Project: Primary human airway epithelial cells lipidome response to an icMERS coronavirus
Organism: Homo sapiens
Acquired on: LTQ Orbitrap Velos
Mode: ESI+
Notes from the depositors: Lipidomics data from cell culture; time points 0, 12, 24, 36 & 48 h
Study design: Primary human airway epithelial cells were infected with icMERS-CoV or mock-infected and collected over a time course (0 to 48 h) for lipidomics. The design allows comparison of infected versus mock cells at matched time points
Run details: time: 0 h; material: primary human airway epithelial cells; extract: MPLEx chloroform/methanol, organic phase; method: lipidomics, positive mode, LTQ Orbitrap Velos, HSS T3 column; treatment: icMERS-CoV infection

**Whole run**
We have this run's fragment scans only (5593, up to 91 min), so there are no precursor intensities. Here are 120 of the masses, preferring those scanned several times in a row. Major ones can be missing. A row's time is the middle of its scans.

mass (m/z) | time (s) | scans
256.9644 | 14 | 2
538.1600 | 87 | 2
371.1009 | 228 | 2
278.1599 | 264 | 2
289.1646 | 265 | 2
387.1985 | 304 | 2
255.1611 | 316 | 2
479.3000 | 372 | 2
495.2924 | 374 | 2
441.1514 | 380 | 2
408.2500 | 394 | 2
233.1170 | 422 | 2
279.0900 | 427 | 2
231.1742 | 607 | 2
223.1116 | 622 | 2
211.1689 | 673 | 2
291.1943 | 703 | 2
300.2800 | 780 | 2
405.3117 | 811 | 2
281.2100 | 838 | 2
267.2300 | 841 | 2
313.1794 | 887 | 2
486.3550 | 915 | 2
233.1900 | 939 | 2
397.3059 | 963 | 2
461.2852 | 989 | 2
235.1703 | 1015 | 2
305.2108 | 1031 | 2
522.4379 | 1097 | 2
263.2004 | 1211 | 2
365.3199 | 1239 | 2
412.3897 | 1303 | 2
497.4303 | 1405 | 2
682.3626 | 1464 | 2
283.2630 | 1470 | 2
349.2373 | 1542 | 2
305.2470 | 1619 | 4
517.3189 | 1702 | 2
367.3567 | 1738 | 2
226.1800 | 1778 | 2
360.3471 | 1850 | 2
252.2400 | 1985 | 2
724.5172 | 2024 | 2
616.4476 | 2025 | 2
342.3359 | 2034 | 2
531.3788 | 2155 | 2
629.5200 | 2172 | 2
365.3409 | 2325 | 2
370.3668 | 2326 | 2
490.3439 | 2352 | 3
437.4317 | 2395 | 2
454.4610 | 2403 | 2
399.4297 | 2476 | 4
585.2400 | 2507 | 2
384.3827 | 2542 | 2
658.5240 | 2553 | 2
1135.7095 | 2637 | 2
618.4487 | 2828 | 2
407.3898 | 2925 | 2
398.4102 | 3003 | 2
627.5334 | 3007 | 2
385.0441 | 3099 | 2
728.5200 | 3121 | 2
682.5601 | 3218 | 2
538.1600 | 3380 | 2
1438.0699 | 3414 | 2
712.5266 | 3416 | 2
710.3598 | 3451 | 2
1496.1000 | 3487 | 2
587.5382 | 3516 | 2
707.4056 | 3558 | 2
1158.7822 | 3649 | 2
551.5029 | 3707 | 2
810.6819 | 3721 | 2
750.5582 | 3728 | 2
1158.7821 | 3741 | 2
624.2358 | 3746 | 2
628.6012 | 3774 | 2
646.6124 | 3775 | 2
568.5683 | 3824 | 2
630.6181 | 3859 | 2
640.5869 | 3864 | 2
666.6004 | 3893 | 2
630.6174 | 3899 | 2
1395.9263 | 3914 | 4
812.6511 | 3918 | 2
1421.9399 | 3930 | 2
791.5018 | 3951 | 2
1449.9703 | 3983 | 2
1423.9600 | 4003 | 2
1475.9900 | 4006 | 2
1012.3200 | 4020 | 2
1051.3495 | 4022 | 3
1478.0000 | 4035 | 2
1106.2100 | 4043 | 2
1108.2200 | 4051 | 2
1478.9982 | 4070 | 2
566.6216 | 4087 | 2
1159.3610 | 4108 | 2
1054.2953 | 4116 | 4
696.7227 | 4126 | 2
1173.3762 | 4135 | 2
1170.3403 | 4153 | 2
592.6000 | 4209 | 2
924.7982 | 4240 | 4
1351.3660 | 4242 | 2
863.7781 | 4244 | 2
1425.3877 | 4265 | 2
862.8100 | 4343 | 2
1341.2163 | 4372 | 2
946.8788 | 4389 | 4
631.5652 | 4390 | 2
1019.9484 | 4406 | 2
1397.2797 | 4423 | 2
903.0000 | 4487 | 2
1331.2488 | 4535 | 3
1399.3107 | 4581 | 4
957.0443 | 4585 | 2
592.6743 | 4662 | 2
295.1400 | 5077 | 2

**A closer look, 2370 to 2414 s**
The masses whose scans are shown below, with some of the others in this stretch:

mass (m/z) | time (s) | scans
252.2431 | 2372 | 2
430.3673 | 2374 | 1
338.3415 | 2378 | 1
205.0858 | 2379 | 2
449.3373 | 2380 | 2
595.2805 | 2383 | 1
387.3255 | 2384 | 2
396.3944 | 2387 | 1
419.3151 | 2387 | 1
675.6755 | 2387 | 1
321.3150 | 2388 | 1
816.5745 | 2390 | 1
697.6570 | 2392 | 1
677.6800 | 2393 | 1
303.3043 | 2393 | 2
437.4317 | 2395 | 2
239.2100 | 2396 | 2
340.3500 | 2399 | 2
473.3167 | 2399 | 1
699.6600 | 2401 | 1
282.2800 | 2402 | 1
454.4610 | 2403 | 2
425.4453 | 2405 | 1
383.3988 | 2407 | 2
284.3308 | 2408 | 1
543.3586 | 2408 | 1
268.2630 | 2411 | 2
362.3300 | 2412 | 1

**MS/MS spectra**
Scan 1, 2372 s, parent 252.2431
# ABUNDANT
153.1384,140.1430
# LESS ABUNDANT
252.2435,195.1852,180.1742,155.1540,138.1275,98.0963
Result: Ion C15H30N3+, likely [M+H]+ of C15H29N3; structure open.
Annotated peaks:
- 252.2435: C15H30N3+ (precursor)
- 195.1852: C12H23N2+
- 180.1742: C12H22N+
- 155.1540: C9H19N2+
- 153.1384: C9H17N2+
- 140.1430: C9H18N+
- 138.1275: C9H16N+
- 98.0963: C6H12N+

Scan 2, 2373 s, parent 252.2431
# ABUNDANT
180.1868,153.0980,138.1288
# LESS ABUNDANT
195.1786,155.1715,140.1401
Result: The ion is C15H30N3+. This scan alone may not settle the call.

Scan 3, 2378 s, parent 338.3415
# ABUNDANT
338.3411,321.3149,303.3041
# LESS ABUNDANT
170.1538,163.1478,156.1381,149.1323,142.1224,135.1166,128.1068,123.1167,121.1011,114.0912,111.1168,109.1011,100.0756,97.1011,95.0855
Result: Ion C22H44NO+, likely [M+H]+ of C22H43NO; structure open. Likely class: Fatty Acyls.
Annotated peaks:
- 338.3411: C22H44NO+ (precursor)
- 321.3149: C22H41O+
- 303.3041: C22H39+
- 170.1538: C10H20NO+
- 163.1478: C12H19+
- 156.1381: C9H18NO+
- 149.1323: C11H17+
- 142.1224: C8H16NO+
- 135.1166: C10H15+
- 128.1068: C7H14NO+
- 123.1167: C9H15+
- 121.1011: C9H13+
- 114.0912: C6H12NO+
- 111.1168: C8H15+
- 109.1011: C8H13+
- 100.0756: C5H10NO+
- 97.1011: C7H13+
- 95.0855: C7H11+

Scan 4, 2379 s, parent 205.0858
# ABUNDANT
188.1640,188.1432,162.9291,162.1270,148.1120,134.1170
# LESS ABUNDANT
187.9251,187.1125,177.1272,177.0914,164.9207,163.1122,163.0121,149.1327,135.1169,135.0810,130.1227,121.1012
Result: Best ion formula, uncertain: C12H13O3+. The call may need more than this one scan.

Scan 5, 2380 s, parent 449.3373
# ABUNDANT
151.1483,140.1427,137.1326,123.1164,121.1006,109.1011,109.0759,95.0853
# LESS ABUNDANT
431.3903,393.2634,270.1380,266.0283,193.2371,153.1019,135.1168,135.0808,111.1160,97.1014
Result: Best ion formula, uncertain: C26H45N2O4+. This scan alone may not settle the call.
Annotated peaks:
- 153.1019: C8H13N2O+
- 151.1483: C11H19+
- 140.1427: C9H18N+
- 137.1326: C10H17+
- 135.1168: C10H15+
- 135.0808: C9H11O+
- 123.1164: C9H15+
- 121.1006: C9H13+
- 111.1160: C8H15+
- 109.1011: C8H13+
- 109.0759: C6H9N2+
- 97.1014: C7H13+
- 95.0853: C7H11+

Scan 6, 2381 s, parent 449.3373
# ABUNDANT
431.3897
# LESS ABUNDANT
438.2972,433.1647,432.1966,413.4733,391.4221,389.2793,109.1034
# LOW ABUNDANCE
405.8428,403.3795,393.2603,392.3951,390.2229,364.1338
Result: Best ion formula, uncertain: C26H45N2O4+. This scan alone may not settle the call. Some main peaks are unassigned, so the spectrum may be mixed.

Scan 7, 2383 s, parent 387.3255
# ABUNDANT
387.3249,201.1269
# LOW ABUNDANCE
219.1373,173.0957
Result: Best ion formula, uncertain: C26H43O2+.
Annotated peaks:
- 387.3249: C26H43O2+ (precursor)
- 219.1373: C14H19O2+
- 201.1269: C14H17O+
- 173.0957: C12H13O+

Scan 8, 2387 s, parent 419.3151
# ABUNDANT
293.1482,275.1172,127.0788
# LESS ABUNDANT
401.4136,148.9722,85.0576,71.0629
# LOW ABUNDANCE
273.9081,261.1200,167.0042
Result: The ion is C26H43O4+. This scan alone may not settle the call. Some main peaks are unassigned, so the spectrum may be mixed.

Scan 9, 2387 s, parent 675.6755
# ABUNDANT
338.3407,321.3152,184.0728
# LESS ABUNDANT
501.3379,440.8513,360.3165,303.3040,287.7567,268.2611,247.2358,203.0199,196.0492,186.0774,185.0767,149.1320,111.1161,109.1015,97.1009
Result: The ion at 338.3407 would be the monomer if this is a proton-bound dimer. Fragments with one fitting formula: 149.1320 C11H17+, 111.1161 C8H15+, 109.1015 C8H13+, 97.1009 C7H13+. No formula scored well. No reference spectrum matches.

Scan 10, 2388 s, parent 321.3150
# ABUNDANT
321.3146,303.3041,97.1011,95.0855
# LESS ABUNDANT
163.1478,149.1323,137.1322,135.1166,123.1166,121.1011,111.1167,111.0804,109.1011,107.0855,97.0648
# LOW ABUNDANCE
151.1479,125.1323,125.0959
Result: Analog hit: Lactobacillic acid | CCCCCCC1CC1CCCCCCCCCC(=O)O | [M+H-H2O]+ | delta +42.0470 | +C3H6. Ion formula C22H41O+.
Annotated peaks:
- 321.3146: C22H41O+ (precursor)
- 303.3041: C22H39+
- 163.1478: C12H19+
- 151.1479: C11H19+
- 149.1323: C11H17+
- 137.1322: C10H17+
- 135.1166: C10H15+
- 125.1323: C9H17+
- 125.0959: C8H13O+
- 123.1166: C9H15+
- 121.1011: C9H13+
- 111.1167: C8H15+
- 111.0804: C7H11O+
- 109.1011: C8H13+
- 107.0855: C8H11+
- 97.1011: C7H13+
- 97.0648: C6H9O+
- 95.0855: C7H11+

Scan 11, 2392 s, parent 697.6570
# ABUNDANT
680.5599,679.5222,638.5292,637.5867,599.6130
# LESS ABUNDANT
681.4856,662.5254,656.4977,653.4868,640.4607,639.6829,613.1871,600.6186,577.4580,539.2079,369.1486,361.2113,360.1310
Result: Best ion formula, uncertain: C44H86N2NaO2+. This ion alone may not settle the call. Some main peaks are unassigned, so the spectrum may be mixed.

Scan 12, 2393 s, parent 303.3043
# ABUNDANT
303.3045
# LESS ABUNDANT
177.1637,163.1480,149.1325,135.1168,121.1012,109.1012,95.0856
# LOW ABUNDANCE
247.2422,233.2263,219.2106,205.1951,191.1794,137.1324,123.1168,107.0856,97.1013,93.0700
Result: The ion is C22H39+.
Chance of each structure for C22H38 [M+H]+:
- CCC=CCC=CCC=CCC=CCCCCCCCCC (in silico): 0.11
- none of these: 0.89
Annotated peaks:
- 303.3045: C22H39+ (precursor)
- 247.2422: C18H31+
- 233.2263: C17H29+
- 219.2106: C16H27+
- 205.1951: C15H25+
- 191.1794: C14H23+
- 177.1637: C13H21+
- 163.1480: C12H19+
- 149.1325: C11H17+
- 137.1324: C10H17+
- 135.1168: C10H15+
- 123.1168: C9H15+
- 121.1012: C9H13+
- 109.1012: C8H13+
- 107.0856: C8H11+
- 97.1013: C7H13+
- 95.0856: C7H11+
- 93.0700: C7H9+

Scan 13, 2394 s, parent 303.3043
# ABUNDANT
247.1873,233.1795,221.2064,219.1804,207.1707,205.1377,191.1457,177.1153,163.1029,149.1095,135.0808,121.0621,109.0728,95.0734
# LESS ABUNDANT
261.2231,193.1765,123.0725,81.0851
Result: The ion is C22H39+. This scan alone may not settle the call. Some main peaks are unassigned, so the spectrum may be mixed.

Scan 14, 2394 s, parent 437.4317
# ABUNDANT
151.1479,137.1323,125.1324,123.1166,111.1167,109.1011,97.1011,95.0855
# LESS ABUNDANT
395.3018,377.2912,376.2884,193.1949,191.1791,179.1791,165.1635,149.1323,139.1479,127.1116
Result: Ion C29H57O2+, likely [M+H]+ of C29H56O2; structure open.
Annotated peaks:
- 193.1949: C14H25+
- 191.1791: C14H23+
- 179.1791: C13H23+
- 165.1635: C12H21+
- 151.1479: C11H19+
- 149.1323: C11H17+
- 139.1479: C10H19+
- 137.1323: C10H17+
- 127.1116: C8H15O+
- 125.1324: C9H17+
- 123.1166: C9H15+
- 111.1167: C8H15+
- 109.1011: C8H13+
- 97.1011: C7H13+
- 95.0855: C7H11+

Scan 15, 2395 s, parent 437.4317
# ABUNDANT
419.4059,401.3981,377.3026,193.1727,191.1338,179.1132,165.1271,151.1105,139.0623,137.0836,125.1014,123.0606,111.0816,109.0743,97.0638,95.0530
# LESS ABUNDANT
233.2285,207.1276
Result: Fragments with one fitting formula: 165.1271 C11H17O+. No formula scored well. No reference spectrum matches.

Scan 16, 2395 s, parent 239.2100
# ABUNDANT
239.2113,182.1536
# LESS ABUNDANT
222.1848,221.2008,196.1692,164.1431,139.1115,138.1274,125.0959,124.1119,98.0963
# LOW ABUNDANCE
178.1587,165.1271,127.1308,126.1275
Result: Ion C14H27N2O+, likely [M+H]+ of C14H26N2O; structure open.
Annotated peaks:
- 239.2113: C14H27N2O+ (precursor)
- 222.1848: C14H24NO+
- 221.2008: C14H25N2+
- 196.1692: C12H22NO+
- 182.1536: C11H20NO+
- 178.1587: C12H20N+
- 165.1271: C11H17O+
- 164.1431: C11H18N+
- 139.1115: C9H15O+
- 138.1274: C9H16N+
- 126.1275: C8H16N+
- 125.0959: C8H13O+
- 124.1119: C8H14N+
- 98.0963: C6H12N+

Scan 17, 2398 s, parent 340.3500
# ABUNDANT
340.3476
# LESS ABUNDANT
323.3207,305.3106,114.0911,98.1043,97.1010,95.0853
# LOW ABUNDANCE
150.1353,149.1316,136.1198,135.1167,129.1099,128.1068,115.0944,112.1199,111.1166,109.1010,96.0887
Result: Fragments with one fitting formula: 135.1167 C10H15+, 128.1068 C7H14NO+, 114.0911 C6H12NO+, 111.1166 C8H15+, 109.1010 C8H13+, 97.1010 C7H13+, 95.0853 C7H11+. No formula scored well. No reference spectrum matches.

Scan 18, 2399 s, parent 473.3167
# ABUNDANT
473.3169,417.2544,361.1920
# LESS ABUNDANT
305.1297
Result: Ion C29H46O3P+, likely [M+H]+ of C29H45O3P; structure open. Likely class: Benzene and substituted derivatives.
Annotated peaks:
- 473.3169: C29H46O3P+ (precursor)
- 417.2544: C25H38O3P+
- 361.1920: C21H30O3P+
- 305.1297: C17H22O3P+

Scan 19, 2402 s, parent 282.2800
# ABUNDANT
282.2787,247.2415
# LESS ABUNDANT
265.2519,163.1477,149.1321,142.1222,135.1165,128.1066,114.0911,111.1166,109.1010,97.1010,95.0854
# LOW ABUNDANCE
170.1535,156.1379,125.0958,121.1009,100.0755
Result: Lipid FA 18:1 amide (C18H35NO, [M+H]+), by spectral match. Belongs to fatty acid amide.
Annotated peaks:
- 282.2787: C18H36NO+ (precursor)
- 265.2519: C18H33O+
- 247.2415: C18H31+
- 170.1535: C10H20NO+
- 156.1379: C9H18NO+
- 149.1321: C11H17+
- 142.1222: C8H16NO+
- 135.1165: C10H15+
- 128.1066: C7H14NO+
- 125.0958: C8H13O+
- 121.1009: C9H13+
- 114.0911: C6H12NO+
- 111.1166: C8H15+
- 109.1010: C8H13+
- 100.0755: C5H10NO+
- 97.1010: C7H13+
- 95.0854: C7H11+

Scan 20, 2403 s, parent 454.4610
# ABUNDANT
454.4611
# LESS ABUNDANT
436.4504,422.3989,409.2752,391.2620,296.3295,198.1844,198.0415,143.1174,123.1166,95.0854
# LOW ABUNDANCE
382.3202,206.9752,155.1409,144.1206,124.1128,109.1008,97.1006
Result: Best ion formula, uncertain: C29H60NO2+.

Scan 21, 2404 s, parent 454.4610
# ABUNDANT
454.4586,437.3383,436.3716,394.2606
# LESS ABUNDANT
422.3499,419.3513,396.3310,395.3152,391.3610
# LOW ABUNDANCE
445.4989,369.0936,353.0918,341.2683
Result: Best ion formula, uncertain: C29H60NO2+. This scan alone may not settle the call. Some main peaks are unassigned, so the spectrum may be mixed.

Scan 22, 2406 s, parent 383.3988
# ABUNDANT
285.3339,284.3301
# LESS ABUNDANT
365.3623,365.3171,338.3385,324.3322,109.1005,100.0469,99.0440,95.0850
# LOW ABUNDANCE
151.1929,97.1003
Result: Fragments with one fitting formula: 109.1005 C8H13+, 99.0440 C5H7O2+, 95.0850 C7H11+. No formula scored well. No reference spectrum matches.

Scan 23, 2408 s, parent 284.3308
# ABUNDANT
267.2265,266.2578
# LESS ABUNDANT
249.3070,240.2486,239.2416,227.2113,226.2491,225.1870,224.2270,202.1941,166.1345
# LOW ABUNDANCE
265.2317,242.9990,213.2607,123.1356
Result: Best ion formula, uncertain: C19H42N+. Some main peaks are unassigned, so the spectrum may be mixed.

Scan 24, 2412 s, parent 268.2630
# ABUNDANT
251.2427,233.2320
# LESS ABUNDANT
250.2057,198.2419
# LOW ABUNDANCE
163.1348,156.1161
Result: Best ion formula, uncertain: C17H34NO+. Some main peaks are unassigned, so the spectrum may be mixed.

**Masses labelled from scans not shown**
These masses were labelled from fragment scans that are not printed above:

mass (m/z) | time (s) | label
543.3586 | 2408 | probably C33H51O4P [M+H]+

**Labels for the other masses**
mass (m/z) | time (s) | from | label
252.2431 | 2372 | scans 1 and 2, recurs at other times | probably C15H29N3 [M+H]+ (perhaps background, or a peak's tail)
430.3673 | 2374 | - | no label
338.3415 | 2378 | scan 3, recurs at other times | probably C22H43NO [M+H]+ (perhaps background, or a peak's tail)
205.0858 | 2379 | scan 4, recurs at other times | tentatively C12H13O3+ (perhaps background, or a peak's tail)
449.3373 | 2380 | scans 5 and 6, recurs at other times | tentatively C26H45N2O4+ (perhaps background, or a peak's tail)
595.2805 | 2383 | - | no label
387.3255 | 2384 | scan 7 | tentatively C26H43O2+
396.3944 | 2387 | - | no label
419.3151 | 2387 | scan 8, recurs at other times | probably C26H43O4+ (the spectrum may be mixed) (perhaps background, or a peak's tail)
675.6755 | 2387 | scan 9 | no label
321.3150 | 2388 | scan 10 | C22H41O+
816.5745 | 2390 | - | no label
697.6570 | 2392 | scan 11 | tentatively C44H86N2NaO2+ (the spectrum may be mixed)
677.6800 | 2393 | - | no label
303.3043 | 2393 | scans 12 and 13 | C22H39+
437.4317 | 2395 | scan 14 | probably C29H56O2 [M+H]+
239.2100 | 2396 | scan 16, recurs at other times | probably C14H26N2O [M+H]+ (perhaps background, or a peak's tail)
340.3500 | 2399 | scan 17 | no label
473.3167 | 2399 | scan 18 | probably C29H45O3P [M+H]+
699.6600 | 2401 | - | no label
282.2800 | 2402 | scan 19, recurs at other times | putatively FA 18:1 amide, C18H35NO [M+H]+, usually a lab contaminant (perhaps background, or a peak's tail)
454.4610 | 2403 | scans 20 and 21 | tentatively C29H60NO2+
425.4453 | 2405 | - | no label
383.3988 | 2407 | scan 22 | no label
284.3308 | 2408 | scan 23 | tentatively C19H42N+ (the spectrum may be mixed)
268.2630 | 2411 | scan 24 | tentatively C17H34NO+ (the spectrum may be mixed)
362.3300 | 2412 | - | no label